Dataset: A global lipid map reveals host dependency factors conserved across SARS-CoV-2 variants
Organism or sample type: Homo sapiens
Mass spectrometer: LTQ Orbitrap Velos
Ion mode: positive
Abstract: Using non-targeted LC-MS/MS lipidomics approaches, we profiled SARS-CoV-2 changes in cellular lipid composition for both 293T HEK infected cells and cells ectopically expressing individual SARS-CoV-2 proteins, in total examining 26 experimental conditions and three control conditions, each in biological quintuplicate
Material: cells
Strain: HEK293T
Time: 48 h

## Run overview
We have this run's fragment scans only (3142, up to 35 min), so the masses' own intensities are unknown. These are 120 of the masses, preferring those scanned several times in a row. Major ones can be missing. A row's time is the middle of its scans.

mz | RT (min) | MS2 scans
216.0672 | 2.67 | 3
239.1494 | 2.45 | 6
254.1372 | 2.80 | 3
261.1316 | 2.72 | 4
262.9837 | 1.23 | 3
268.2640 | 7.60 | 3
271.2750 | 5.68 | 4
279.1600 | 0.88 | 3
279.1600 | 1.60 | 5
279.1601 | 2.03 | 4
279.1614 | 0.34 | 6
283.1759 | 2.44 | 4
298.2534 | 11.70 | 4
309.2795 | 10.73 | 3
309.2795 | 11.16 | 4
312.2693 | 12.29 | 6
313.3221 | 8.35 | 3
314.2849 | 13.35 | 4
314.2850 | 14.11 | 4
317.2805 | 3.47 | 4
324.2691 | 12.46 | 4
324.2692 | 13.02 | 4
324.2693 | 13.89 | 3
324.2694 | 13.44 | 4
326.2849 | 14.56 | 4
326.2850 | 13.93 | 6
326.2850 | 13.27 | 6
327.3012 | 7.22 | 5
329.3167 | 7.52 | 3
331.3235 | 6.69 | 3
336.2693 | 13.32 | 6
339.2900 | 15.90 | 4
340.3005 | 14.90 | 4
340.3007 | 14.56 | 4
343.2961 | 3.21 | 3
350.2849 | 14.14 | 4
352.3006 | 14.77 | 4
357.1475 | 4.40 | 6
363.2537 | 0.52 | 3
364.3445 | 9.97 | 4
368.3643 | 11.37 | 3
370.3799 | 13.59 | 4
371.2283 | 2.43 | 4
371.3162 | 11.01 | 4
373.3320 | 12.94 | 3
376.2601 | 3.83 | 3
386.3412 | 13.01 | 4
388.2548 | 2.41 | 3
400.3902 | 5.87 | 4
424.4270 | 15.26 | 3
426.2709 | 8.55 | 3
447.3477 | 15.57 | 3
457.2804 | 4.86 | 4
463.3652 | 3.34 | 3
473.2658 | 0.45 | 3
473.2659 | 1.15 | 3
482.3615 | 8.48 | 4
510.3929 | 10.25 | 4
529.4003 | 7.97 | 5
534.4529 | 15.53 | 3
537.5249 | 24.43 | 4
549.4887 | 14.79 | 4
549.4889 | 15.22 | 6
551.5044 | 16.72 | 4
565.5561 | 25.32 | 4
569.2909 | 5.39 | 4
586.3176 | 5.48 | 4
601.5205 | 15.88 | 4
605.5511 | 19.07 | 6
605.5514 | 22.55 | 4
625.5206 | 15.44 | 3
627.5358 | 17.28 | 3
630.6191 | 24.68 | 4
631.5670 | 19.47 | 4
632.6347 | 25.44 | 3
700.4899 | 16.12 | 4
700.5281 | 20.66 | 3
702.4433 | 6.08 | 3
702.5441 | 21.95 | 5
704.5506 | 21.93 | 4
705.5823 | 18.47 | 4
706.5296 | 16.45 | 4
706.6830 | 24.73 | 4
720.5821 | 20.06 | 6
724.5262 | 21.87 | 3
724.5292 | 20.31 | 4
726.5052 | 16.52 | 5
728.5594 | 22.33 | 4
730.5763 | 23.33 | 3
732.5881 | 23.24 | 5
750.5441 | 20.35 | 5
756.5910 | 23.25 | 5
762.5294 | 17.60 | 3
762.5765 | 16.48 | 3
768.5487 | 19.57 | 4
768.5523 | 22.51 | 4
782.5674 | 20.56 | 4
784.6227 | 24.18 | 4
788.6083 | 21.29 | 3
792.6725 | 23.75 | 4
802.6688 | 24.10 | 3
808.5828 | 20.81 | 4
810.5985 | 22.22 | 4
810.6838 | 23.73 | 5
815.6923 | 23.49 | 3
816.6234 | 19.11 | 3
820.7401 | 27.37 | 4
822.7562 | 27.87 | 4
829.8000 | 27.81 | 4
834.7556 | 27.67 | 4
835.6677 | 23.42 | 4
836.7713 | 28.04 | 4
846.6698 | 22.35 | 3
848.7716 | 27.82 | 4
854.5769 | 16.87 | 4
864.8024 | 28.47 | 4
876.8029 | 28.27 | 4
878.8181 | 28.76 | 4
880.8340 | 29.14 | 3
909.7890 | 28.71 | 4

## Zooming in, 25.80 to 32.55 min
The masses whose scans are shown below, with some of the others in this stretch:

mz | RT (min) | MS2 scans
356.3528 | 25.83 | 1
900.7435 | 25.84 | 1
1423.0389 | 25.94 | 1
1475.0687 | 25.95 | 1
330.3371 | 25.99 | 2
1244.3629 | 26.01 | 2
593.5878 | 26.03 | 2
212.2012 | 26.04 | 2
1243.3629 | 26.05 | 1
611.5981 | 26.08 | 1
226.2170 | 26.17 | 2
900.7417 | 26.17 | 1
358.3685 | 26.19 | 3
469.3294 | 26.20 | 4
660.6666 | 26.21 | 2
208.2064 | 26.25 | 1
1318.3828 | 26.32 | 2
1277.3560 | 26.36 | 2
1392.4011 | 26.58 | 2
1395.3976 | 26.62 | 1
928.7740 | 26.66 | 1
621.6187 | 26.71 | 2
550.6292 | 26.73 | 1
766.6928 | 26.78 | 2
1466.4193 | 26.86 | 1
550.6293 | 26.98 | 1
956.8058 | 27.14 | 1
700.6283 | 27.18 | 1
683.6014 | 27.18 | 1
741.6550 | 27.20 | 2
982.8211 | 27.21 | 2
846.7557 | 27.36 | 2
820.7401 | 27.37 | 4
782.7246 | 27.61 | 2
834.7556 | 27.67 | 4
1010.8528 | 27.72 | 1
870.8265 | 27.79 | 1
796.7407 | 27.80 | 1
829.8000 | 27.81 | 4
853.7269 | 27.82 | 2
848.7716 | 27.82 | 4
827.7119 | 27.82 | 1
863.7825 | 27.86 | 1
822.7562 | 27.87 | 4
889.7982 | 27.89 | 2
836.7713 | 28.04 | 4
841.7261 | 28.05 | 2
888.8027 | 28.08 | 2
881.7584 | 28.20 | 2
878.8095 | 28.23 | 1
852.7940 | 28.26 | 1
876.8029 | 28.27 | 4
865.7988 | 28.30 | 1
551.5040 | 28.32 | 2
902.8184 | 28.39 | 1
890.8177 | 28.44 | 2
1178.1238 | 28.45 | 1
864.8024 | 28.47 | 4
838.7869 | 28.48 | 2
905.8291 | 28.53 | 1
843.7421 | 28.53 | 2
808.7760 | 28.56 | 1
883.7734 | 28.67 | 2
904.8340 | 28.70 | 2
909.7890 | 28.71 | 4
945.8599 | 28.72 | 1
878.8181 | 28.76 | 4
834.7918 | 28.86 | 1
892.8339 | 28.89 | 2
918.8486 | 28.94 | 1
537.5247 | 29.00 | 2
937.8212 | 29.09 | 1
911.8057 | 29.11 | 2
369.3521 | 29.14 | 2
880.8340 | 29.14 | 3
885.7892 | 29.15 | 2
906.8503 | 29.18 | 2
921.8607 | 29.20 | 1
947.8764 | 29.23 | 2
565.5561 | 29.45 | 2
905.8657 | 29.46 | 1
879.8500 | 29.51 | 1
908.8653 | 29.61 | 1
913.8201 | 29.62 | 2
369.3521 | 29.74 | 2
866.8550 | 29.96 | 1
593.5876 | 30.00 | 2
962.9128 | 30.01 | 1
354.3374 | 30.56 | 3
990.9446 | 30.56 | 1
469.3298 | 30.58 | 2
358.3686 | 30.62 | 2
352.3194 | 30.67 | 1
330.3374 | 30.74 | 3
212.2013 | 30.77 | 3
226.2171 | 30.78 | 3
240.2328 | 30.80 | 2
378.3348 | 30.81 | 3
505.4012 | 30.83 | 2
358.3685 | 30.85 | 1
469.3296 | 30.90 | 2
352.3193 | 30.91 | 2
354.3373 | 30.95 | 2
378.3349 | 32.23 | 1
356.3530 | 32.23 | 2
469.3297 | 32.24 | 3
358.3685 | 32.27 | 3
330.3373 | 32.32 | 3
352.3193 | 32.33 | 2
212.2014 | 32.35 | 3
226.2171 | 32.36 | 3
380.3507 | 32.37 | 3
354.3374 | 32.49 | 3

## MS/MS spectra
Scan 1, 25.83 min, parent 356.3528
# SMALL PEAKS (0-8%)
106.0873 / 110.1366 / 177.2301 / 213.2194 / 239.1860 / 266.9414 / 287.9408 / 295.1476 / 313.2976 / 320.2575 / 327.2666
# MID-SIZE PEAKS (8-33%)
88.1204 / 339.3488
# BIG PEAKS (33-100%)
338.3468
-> Best ion formula, uncertain: C22H46NO2+.

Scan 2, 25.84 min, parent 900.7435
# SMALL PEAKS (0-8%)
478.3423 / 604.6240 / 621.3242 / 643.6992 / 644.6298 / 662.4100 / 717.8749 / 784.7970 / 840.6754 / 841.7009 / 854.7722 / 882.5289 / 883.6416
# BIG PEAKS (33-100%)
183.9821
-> Best ion formula, uncertain: C52H103NO8P+. This scan alone may not settle the call. Some main peaks are unassigned, so the spectrum may be mixed.

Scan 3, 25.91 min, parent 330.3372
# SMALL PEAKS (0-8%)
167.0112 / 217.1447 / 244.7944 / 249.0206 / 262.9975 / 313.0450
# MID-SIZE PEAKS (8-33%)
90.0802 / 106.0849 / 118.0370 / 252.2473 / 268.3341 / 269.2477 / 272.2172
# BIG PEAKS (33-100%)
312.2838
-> Best ion formula, uncertain: C20H44NO2+. Some main peaks are unassigned, so the spectrum may be mixed.

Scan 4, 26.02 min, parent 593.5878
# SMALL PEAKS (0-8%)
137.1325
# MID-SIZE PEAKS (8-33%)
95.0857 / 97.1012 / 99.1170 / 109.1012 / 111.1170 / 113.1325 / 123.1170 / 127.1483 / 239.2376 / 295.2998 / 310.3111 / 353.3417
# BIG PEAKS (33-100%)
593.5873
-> Candidate ion formulas, none certain: C39H77O3+, score 0.81. Top candidate: [M+H]+ of C39H76O3. If C39H77O3+: assigned product ions: 353.3417 C23H45O2+, 295.2998 C20H39O+, 239.2376 C16H31O+, 137.1325 C10H17+, 127.1483 C9H19+, 123.1170 C9H15+, 113.1325 C8H17+, 111.1170 C8H15+, 109.1012 C8H13+, 99.1170 C7H15+, 97.1012 C7H13+, 95.0857 C7H11+. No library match.

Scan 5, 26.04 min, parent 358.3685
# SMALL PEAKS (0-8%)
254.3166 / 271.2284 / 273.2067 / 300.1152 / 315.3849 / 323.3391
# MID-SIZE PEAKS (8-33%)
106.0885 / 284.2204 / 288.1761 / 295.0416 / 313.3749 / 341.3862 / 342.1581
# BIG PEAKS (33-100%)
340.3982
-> Best ion formula, uncertain: C22H48NO2+.

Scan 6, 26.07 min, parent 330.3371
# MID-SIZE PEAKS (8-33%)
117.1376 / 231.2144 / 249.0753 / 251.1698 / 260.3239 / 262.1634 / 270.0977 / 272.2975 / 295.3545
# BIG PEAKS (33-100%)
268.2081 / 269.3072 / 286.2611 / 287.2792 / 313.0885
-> Best ion formula, uncertain: C20H44NO2+. Some main peaks are unassigned, so the spectrum may be mixed.

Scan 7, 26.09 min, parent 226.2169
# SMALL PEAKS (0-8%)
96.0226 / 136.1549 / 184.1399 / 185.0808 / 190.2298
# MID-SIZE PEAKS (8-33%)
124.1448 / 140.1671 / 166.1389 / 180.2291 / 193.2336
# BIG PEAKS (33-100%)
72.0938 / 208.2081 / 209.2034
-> Best ion formula, uncertain: C14H28NO+.

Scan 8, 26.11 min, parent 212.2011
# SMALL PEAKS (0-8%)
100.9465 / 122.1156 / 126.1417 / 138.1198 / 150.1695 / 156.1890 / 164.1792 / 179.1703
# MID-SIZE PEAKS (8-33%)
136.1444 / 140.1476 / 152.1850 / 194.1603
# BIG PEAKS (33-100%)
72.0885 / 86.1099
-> Best ion formula, uncertain: C13H26NO+. Some main peaks are unassigned, so the spectrum may be mixed.

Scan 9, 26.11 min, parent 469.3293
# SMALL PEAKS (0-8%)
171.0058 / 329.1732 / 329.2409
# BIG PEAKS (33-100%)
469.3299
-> Best ion formula, uncertain: C28H46NaO4+. Estimated probability 0.89. Class: Benzene and substituted derivatives.
Peak formulas, by exact mass:
  m/z 469.3299 C28H46NaO4+ precursor
  m/z 329.1732 C18H26NaO4+ loss of C10H20
Ranked candidates for C28H46O4 [M+Na]+:
  bis(2-propylheptyl) benzene-1,2-dicarboxylate, CCCCCC(CCC)COC(=O)c1ccccc1C(=O)OCC(CCC)CCCCC (0.26)
  bis(5-methyl-2-propan-2-ylhexyl) benzene-1,2-dicarboxylate, CC(C)CCC(COC(=O)c1ccccc1C(=O)OCC(CCC(C)C)C(C)C)C(C)C (0.06)
  bis(3,7-dimethyloctyl) benzene-1,2-dicarboxylate, CC(C)CCCC(C)CCOC(=O)c1ccccc1C(=O)OCCC(C)CCCC(C)C (0.05)
  Didecyl phthalate, CCCCCCCCCCOC(=O)c1ccccc1C(=O)OCCCCCCCCCC (0.04)
  something else (0.59)

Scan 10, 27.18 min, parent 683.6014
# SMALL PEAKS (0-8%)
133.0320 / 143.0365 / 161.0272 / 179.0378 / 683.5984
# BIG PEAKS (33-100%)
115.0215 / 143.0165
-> Best ion formula, uncertain: C42H83O4S+. Estimated probability 0.76.
Peak formulas, by exact mass:
  m/z 683.5984 C42H83O4S+ precursor
  m/z 161.0272 C6H9O3S+
  m/z 143.0165 C6H7O2S+
  m/z 115.0215 C5H7OS+

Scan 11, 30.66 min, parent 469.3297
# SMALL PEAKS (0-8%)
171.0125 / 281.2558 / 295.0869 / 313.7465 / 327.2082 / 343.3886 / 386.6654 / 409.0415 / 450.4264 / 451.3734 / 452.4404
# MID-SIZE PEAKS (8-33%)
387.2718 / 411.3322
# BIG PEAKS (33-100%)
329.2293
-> Best ion formula, uncertain: C28H46NaO4+. This scan alone may not settle the call.

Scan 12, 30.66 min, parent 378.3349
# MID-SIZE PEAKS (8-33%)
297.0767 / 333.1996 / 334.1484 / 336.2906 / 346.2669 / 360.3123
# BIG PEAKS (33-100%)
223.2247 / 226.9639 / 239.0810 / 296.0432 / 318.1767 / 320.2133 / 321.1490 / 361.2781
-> Composition C22H45NNaO2+; not identified further. This ion alone may not settle the call. Some main peaks are unassigned, so the spectrum may be mixed.

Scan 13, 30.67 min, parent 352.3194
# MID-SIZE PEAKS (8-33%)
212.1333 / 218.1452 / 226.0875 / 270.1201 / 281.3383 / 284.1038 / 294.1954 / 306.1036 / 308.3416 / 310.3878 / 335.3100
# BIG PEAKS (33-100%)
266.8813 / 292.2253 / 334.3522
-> Best ion formula, uncertain: C20H43NNaO2+. This ion alone may not settle the call. Some main peaks are unassigned, so the spectrum may be mixed.

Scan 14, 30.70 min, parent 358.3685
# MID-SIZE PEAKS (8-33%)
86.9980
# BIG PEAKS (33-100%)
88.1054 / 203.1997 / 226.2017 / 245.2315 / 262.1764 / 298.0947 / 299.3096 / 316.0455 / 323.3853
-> Best ion formula, uncertain: C22H48NO2+.

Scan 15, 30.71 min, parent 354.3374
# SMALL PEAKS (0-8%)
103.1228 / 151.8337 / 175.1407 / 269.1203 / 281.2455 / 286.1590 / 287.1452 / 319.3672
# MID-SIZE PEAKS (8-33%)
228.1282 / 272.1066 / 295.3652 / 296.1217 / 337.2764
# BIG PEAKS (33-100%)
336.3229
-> Composition C22H44NO2+; not identified further. This scan alone may not settle the call.

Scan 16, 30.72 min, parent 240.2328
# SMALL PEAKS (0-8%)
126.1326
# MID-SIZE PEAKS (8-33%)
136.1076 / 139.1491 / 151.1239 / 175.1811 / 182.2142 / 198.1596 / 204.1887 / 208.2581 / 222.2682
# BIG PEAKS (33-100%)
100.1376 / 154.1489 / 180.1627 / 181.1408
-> Best ion formula, uncertain: C15H30NO+. This scan alone may not settle the call. Some main peaks are unassigned, so the spectrum may be mixed.

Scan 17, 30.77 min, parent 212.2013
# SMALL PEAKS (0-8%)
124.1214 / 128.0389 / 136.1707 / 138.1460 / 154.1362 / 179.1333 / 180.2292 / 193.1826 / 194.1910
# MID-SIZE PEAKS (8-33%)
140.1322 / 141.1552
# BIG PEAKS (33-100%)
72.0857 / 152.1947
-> Best ion formula, uncertain: C13H26NO+. This scan alone may not settle the call. Some main peaks are unassigned, so the spectrum may be mixed.

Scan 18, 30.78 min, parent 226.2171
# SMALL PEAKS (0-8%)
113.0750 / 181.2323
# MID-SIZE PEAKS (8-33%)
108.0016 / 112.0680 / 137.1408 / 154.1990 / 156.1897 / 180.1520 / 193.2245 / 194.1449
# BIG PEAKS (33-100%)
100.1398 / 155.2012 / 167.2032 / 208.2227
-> Best ion formula, uncertain: C14H28NO+. This scan alone may not settle the call. Some main peaks are unassigned, so the spectrum may be mixed.

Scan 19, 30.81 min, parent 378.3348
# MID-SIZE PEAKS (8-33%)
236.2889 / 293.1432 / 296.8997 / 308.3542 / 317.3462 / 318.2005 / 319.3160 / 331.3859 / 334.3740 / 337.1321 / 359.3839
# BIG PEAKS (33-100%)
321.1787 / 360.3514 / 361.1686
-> Composition C22H45NNaO2+; not identified further. This ion alone may not settle the call. Some main peaks are unassigned, so the spectrum may be mixed.

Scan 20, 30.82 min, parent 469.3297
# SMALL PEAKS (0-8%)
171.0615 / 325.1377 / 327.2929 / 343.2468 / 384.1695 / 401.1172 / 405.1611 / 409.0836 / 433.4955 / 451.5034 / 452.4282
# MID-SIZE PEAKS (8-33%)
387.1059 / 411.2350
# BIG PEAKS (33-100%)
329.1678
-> Best ion formula, uncertain: C28H46NaO4+. This scan alone may not settle the call. Some main peaks are unassigned, so the spectrum may be mixed.

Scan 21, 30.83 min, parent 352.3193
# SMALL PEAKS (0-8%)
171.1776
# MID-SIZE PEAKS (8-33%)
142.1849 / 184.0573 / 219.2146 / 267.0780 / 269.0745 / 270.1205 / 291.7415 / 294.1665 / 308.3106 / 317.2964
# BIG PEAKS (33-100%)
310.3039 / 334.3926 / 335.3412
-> Best ion formula, uncertain: C20H43NNaO2+. This ion alone may not settle the call. Some main peaks are unassigned, so the spectrum may be mixed.

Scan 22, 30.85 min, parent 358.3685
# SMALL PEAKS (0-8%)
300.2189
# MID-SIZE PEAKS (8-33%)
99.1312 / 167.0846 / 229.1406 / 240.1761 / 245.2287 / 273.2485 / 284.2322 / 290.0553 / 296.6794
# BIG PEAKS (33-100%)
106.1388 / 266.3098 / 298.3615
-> Best ion formula, uncertain: C22H48NO2+. Some main peaks are unassigned, so the spectrum may be mixed.

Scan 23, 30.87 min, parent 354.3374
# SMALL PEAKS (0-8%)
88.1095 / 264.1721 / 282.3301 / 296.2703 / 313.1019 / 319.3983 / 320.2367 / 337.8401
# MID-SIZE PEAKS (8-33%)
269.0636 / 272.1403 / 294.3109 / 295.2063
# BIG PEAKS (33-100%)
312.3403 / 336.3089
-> Best ion formula, uncertain: C22H44NO2+. Some main peaks are unassigned, so the spectrum may be mixed.

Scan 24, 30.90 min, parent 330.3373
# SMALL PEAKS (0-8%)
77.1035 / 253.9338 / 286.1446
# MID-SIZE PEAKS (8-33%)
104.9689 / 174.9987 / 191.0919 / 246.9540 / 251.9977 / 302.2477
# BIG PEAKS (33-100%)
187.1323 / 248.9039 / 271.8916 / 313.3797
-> Composition C20H44NO2+; not identified further. Some main peaks are unassigned, so the spectrum may be mixed.

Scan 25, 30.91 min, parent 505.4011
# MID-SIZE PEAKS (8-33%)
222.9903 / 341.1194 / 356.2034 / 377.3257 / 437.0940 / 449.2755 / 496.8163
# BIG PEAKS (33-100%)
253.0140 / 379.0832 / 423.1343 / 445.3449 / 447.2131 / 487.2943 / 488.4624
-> Best ion formula, uncertain: C30H53N2O4+. This scan alone may not settle the call. Some main peaks are unassigned, so the spectrum may be mixed.

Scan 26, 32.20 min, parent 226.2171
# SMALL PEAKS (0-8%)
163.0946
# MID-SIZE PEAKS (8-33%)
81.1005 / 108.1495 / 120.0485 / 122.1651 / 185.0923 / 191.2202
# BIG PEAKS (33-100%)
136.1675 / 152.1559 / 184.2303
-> Best ion formula, uncertain: C14H28NO+. This scan alone may not settle the call. Some main peaks are unassigned, so the spectrum may be mixed.

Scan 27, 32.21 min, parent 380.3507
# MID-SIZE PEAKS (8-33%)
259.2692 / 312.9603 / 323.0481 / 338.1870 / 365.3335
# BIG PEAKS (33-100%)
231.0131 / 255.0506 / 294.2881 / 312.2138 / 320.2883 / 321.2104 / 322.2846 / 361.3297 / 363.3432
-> Best ion formula, uncertain: C22H47NNaO2+. This ion alone may not settle the call.

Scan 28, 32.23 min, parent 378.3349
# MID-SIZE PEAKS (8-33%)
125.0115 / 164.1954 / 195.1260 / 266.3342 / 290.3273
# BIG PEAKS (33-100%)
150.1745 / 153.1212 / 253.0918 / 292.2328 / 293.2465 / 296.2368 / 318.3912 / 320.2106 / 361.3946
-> Best ion formula, uncertain: C22H45NNaO2+. This ion alone may not settle the call. Some main peaks are unassigned, so the spectrum may be mixed.

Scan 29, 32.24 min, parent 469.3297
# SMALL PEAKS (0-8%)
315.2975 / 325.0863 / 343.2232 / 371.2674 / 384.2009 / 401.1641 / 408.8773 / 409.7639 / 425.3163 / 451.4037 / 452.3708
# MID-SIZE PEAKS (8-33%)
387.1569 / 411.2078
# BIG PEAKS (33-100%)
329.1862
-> Best ion formula, uncertain: C28H46NaO4+. This scan alone may not settle the call. Some main peaks are unassigned, so the spectrum may be mixed.

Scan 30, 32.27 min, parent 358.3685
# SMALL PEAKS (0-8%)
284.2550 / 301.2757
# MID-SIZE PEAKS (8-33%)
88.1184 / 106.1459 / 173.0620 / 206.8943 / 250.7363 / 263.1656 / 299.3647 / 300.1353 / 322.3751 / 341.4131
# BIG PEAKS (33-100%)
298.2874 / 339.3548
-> Best ion formula, uncertain: C22H48NO2+.

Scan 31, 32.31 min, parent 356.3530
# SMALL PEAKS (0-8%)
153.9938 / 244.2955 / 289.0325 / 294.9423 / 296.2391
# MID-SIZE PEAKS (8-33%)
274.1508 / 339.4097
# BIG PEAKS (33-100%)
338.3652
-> Composition C22H46NO2+; not identified further. Some main peaks are unassigned, so the spectrum may be mixed.

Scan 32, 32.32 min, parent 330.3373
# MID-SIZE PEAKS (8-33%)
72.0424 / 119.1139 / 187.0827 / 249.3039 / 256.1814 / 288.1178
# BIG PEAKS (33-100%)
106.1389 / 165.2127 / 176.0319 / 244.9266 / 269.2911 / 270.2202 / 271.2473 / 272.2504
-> Best ion formula, uncertain: C20H44NO2+. Some main peaks are unassigned, so the spectrum may be mixed.

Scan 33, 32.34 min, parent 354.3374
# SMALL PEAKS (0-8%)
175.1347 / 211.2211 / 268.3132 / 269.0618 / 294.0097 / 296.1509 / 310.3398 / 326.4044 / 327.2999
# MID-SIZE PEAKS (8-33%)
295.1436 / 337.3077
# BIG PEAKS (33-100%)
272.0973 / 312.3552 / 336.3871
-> Best ion formula, uncertain: C22H44NO2+. Some main peaks are unassigned, so the spectrum may be mixed.

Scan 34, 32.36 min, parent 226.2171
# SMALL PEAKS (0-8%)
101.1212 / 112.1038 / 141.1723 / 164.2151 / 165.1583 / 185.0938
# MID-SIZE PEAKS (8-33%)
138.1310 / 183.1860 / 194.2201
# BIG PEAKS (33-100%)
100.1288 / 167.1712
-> Best ion formula, uncertain: C14H28NO+. This scan alone may not settle the call. Some main peaks are unassigned, so the spectrum may be mixed.

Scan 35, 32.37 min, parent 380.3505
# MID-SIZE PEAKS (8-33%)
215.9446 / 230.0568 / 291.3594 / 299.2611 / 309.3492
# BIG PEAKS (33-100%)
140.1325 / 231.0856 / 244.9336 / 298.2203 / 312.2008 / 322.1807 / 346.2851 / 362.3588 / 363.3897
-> Best ion formula, uncertain: C22H47NNaO2+. This ion alone may not settle the call. Some main peaks are unassigned, so the spectrum may be mixed.

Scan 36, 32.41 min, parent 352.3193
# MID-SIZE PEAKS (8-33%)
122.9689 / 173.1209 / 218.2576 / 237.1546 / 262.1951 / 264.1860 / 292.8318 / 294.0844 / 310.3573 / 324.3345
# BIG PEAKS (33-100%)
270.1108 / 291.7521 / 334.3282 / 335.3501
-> Best ion formula, uncertain: C20H43NNaO2+. This ion alone may not settle the call. Some main peaks are unassigned, so the spectrum may be mixed.

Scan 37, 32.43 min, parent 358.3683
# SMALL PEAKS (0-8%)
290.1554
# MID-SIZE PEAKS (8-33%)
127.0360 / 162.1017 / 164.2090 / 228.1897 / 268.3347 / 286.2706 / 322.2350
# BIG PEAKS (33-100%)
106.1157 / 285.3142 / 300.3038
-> [M+NH4]+ of C22H44O2; a weak lead is Butyl stearate, CCCCCCCCCCCCCCCCCC(=O)OCCCC or something close to it.

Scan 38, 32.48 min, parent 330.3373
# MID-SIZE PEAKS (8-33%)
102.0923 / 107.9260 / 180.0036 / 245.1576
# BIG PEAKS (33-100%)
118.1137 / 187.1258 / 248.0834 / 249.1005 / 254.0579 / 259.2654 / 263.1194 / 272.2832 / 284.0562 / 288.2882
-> Best ion formula, uncertain: C20H44NO2+. Some main peaks are unassigned, so the spectrum may be mixed.

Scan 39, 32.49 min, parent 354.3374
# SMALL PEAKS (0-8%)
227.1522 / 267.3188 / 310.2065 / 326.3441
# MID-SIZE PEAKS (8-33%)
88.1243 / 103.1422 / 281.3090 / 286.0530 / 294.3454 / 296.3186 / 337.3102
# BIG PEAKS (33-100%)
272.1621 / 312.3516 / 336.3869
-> Best ion formula, uncertain: C22H44NO2+. Some main peaks are unassigned, so the spectrum may be mixed.

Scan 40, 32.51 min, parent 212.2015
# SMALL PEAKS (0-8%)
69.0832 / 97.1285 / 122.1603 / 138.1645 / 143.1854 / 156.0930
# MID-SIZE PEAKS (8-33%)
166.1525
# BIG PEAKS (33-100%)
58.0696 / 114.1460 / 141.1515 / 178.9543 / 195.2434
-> Best ion formula, uncertain: C13H26NO+. Some main peaks are unassigned, so the spectrum may be mixed.

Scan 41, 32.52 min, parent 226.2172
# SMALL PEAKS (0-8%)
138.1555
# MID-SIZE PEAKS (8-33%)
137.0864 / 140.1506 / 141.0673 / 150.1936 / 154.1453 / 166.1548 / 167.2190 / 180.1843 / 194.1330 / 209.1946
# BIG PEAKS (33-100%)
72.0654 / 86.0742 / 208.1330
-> Best ion formula, uncertain: C14H28NO+. This scan alone may not settle the call. Some main peaks are unassigned, so the spectrum may be mixed.

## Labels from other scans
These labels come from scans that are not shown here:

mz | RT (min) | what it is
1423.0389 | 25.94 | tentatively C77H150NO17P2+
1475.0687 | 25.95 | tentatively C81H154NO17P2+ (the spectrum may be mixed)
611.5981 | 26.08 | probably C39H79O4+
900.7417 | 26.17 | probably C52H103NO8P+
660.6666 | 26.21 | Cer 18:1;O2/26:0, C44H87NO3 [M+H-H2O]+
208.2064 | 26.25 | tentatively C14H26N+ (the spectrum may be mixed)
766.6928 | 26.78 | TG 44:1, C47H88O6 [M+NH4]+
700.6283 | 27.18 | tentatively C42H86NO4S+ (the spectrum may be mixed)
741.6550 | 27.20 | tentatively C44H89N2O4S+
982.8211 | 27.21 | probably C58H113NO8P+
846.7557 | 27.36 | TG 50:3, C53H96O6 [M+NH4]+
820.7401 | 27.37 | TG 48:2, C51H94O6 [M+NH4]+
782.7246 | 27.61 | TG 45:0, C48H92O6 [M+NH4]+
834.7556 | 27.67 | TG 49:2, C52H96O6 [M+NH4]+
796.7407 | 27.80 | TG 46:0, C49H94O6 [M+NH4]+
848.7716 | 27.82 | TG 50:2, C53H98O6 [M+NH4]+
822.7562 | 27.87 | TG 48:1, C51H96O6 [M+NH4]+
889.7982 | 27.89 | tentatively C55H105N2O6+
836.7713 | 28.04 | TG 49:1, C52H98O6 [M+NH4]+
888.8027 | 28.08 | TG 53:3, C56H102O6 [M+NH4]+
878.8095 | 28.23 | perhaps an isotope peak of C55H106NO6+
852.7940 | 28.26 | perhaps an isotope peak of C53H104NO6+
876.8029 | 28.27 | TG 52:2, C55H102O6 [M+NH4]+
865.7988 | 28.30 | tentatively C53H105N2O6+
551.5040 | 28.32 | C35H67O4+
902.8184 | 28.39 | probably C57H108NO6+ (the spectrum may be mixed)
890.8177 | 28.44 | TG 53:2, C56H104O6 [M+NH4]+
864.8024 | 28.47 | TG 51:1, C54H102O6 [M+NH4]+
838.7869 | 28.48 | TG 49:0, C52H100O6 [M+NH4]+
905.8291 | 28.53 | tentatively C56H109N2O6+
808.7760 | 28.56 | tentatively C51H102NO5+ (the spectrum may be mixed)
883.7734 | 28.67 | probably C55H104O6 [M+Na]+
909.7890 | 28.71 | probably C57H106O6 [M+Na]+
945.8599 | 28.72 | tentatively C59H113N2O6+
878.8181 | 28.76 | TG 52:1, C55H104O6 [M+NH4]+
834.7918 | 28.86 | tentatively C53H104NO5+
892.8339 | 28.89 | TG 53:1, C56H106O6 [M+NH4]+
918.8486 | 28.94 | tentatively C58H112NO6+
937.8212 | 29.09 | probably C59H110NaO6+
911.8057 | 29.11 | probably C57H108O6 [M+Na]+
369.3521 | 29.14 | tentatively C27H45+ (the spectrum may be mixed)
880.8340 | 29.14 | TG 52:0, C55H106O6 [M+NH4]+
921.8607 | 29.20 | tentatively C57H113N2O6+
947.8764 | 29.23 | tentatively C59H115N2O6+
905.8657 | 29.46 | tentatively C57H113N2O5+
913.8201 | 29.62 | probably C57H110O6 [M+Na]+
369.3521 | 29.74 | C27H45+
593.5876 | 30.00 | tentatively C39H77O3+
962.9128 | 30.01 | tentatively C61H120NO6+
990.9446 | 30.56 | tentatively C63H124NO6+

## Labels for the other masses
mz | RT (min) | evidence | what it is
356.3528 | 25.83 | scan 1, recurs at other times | tentatively C22H46NO2+ (perhaps background, or a peak's tail)
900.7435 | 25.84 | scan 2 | tentatively C52H103NO8P+ (the spectrum may be mixed)
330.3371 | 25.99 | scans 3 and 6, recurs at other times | tentatively C20H44NO2+ (the spectrum may be mixed) (perhaps background, or a peak's tail)
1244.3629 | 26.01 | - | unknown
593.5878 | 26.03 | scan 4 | unknown
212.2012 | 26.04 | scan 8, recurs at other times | tentatively C13H26NO+ (the spectrum may be mixed) (perhaps background, or a peak's tail)
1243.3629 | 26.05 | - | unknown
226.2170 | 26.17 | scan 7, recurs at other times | tentatively C14H28NO+ (perhaps background, or a peak's tail)
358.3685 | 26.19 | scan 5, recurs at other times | tentatively C22H48NO2+ (perhaps background, or a peak's tail)
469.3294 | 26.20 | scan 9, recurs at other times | tentatively C28H46NaO4+ (perhaps background, or a peak's tail)
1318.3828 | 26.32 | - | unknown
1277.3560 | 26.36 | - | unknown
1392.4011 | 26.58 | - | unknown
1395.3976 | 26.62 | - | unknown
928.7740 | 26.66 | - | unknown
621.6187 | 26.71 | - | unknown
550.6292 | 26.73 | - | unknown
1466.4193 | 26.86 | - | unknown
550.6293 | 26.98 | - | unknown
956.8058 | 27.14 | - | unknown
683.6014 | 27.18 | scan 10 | tentatively C42H83O4S+
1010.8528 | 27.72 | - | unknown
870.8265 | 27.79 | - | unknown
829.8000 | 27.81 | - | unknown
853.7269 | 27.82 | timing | probably [M+Na]+ of the molecule that gives 848.7716 (TG 50:2)
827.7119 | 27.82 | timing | probably [M+Na]+ of the molecule that gives 822.7562 (TG 48:1)
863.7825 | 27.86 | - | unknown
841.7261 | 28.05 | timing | probably [M+Na]+ of the molecule that gives 836.7713 (TG 49:1)
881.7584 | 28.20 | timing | probably [M+Na]+ of the molecule that gives 876.8029 (TG 52:2)
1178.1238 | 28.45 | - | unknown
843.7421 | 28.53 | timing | probably [M+Na]+ of the molecule that gives 838.7869 (TG 49:0)
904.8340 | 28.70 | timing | probably [M+NH4]+ of the molecule that gives 909.7890 (C57H106O6)
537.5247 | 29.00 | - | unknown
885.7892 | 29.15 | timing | probably [M+Na]+ of the molecule that gives 880.8340 (TG 52:0)
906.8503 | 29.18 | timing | probably [M+NH4]+ of the molecule that gives 911.8057 (C57H108O6)
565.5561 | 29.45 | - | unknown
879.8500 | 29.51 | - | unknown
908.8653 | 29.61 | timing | probably [M+NH4]+ of the molecule that gives 913.8201 (C57H110O6)
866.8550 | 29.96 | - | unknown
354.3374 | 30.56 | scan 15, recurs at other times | probably C22H44NO2+ (perhaps background, or a peak's tail)
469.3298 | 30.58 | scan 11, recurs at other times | tentatively C28H46NaO4+ (perhaps background, or a peak's tail)
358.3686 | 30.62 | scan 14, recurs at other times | tentatively C22H48NO2+ (perhaps background, or a peak's tail)
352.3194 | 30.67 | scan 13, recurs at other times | tentatively C20H43NNaO2+ (the spectrum may be mixed) (perhaps background, or a peak's tail)
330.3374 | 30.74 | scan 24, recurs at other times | probably C20H44NO2+ (the spectrum may be mixed) (perhaps background, or a peak's tail)
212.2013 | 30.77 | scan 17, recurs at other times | tentatively C13H26NO+ (the spectrum may be mixed) (perhaps background, or a peak's tail)
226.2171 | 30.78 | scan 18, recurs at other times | tentatively C14H28NO+ (the spectrum may be mixed) (perhaps background, or a peak's tail)
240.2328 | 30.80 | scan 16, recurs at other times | tentatively C15H30NO+ (the spectrum may be mixed) (perhaps background, or a peak's tail)
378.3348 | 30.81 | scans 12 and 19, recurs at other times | probably C22H45NNaO2+ (the spectrum may be mixed) (perhaps background, or a peak's tail)
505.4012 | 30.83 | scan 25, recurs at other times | tentatively C30H53N2O4+ (the spectrum may be mixed) (perhaps background, or a peak's tail)
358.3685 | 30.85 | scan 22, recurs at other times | tentatively C22H48NO2+ (the spectrum may be mixed) (perhaps background, or a peak's tail)
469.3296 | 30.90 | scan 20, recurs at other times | tentatively C28H46NaO4+ (the spectrum may be mixed) (perhaps background, or a peak's tail)
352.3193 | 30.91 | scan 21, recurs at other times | tentatively C20H43NNaO2+ (the spectrum may be mixed) (perhaps background, or a peak's tail)
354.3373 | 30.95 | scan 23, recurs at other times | tentatively C22H44NO2+ (the spectrum may be mixed) (perhaps background, or a peak's tail)
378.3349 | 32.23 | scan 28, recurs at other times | tentatively C22H45NNaO2+ (the spectrum may be mixed) (perhaps background, or a peak's tail)
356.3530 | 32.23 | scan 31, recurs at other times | probably C22H46NO2+ (the spectrum may be mixed) (perhaps background, or a peak's tail)
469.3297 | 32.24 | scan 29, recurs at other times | tentatively C28H46NaO4+ (the spectrum may be mixed) (perhaps background, or a peak's tail)
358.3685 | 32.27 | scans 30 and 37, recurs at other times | tentatively Butyl stearate or an isomer, C22H44O2 [M+NH4]+ (perhaps background, or a peak's tail)
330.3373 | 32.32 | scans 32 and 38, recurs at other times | tentatively C20H44NO2+ (the spectrum may be mixed) (perhaps background, or a peak's tail)
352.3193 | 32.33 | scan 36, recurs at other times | tentatively C20H43NNaO2+ (the spectrum may be mixed) (perhaps background, or a peak's tail)
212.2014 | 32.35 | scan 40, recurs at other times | tentatively C13H26NO+ (the spectrum may be mixed) (perhaps background, or a peak's tail)
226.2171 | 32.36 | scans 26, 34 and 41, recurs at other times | tentatively C14H28NO+ (the spectrum may be mixed) (perhaps background, or a peak's tail)
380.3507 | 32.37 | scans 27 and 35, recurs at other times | tentatively C22H47NNaO2+ (perhaps background, or a peak's tail)
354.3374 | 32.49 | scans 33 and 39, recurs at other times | tentatively C22H44NO2+ (the spectrum may be mixed) (perhaps background, or a peak's tail)

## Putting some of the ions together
- At 27.82 min, 2 masses probably come from one molecule, TG 50:2 (C53H98O6): 848.7716 [M+NH4]+ and 853.7269 [M+Na]+.
- At 27.87 min, 2 masses probably come from one molecule, TG 48:1 (C51H96O6): 822.7562 [M+NH4]+ and 827.7119 [M+Na]+.
- At 28.04 min, 2 masses probably come from one molecule, TG 49:1 (C52H98O6): 836.7713 [M+NH4]+ and 841.7261 [M+Na]+.
- At 28.27 min, 2 masses probably come from one molecule, TG 52:2 (C55H102O6): 876.8029 [M+NH4]+ and 881.7584 [M+Na]+.
- At 28.48 min, 2 masses probably come from one molecule, TG 49:0 (C52H100O6): 838.7869 [M+NH4]+ and 843.7421 [M+Na]+.
- At 28.71 min, 2 masses probably come from one molecule, C57H106O6: 909.7890 [M+Na]+ and 904.8340 [M+NH4]+.
- At 29.11 min, 2 masses probably come from one molecule, C57H108O6: 911.8057 [M+Na]+ and 906.8503 [M+NH4]+.
- At 29.14 min, 2 masses probably come from one molecule, TG 52:0 (C55H106O6): 880.8340 [M+NH4]+ and 885.7892 [M+Na]+.
- At 29.62 min, 2 masses probably come from one molecule, C57H110O6: 913.8201 [M+Na]+ and 908.8653 [M+NH4]+.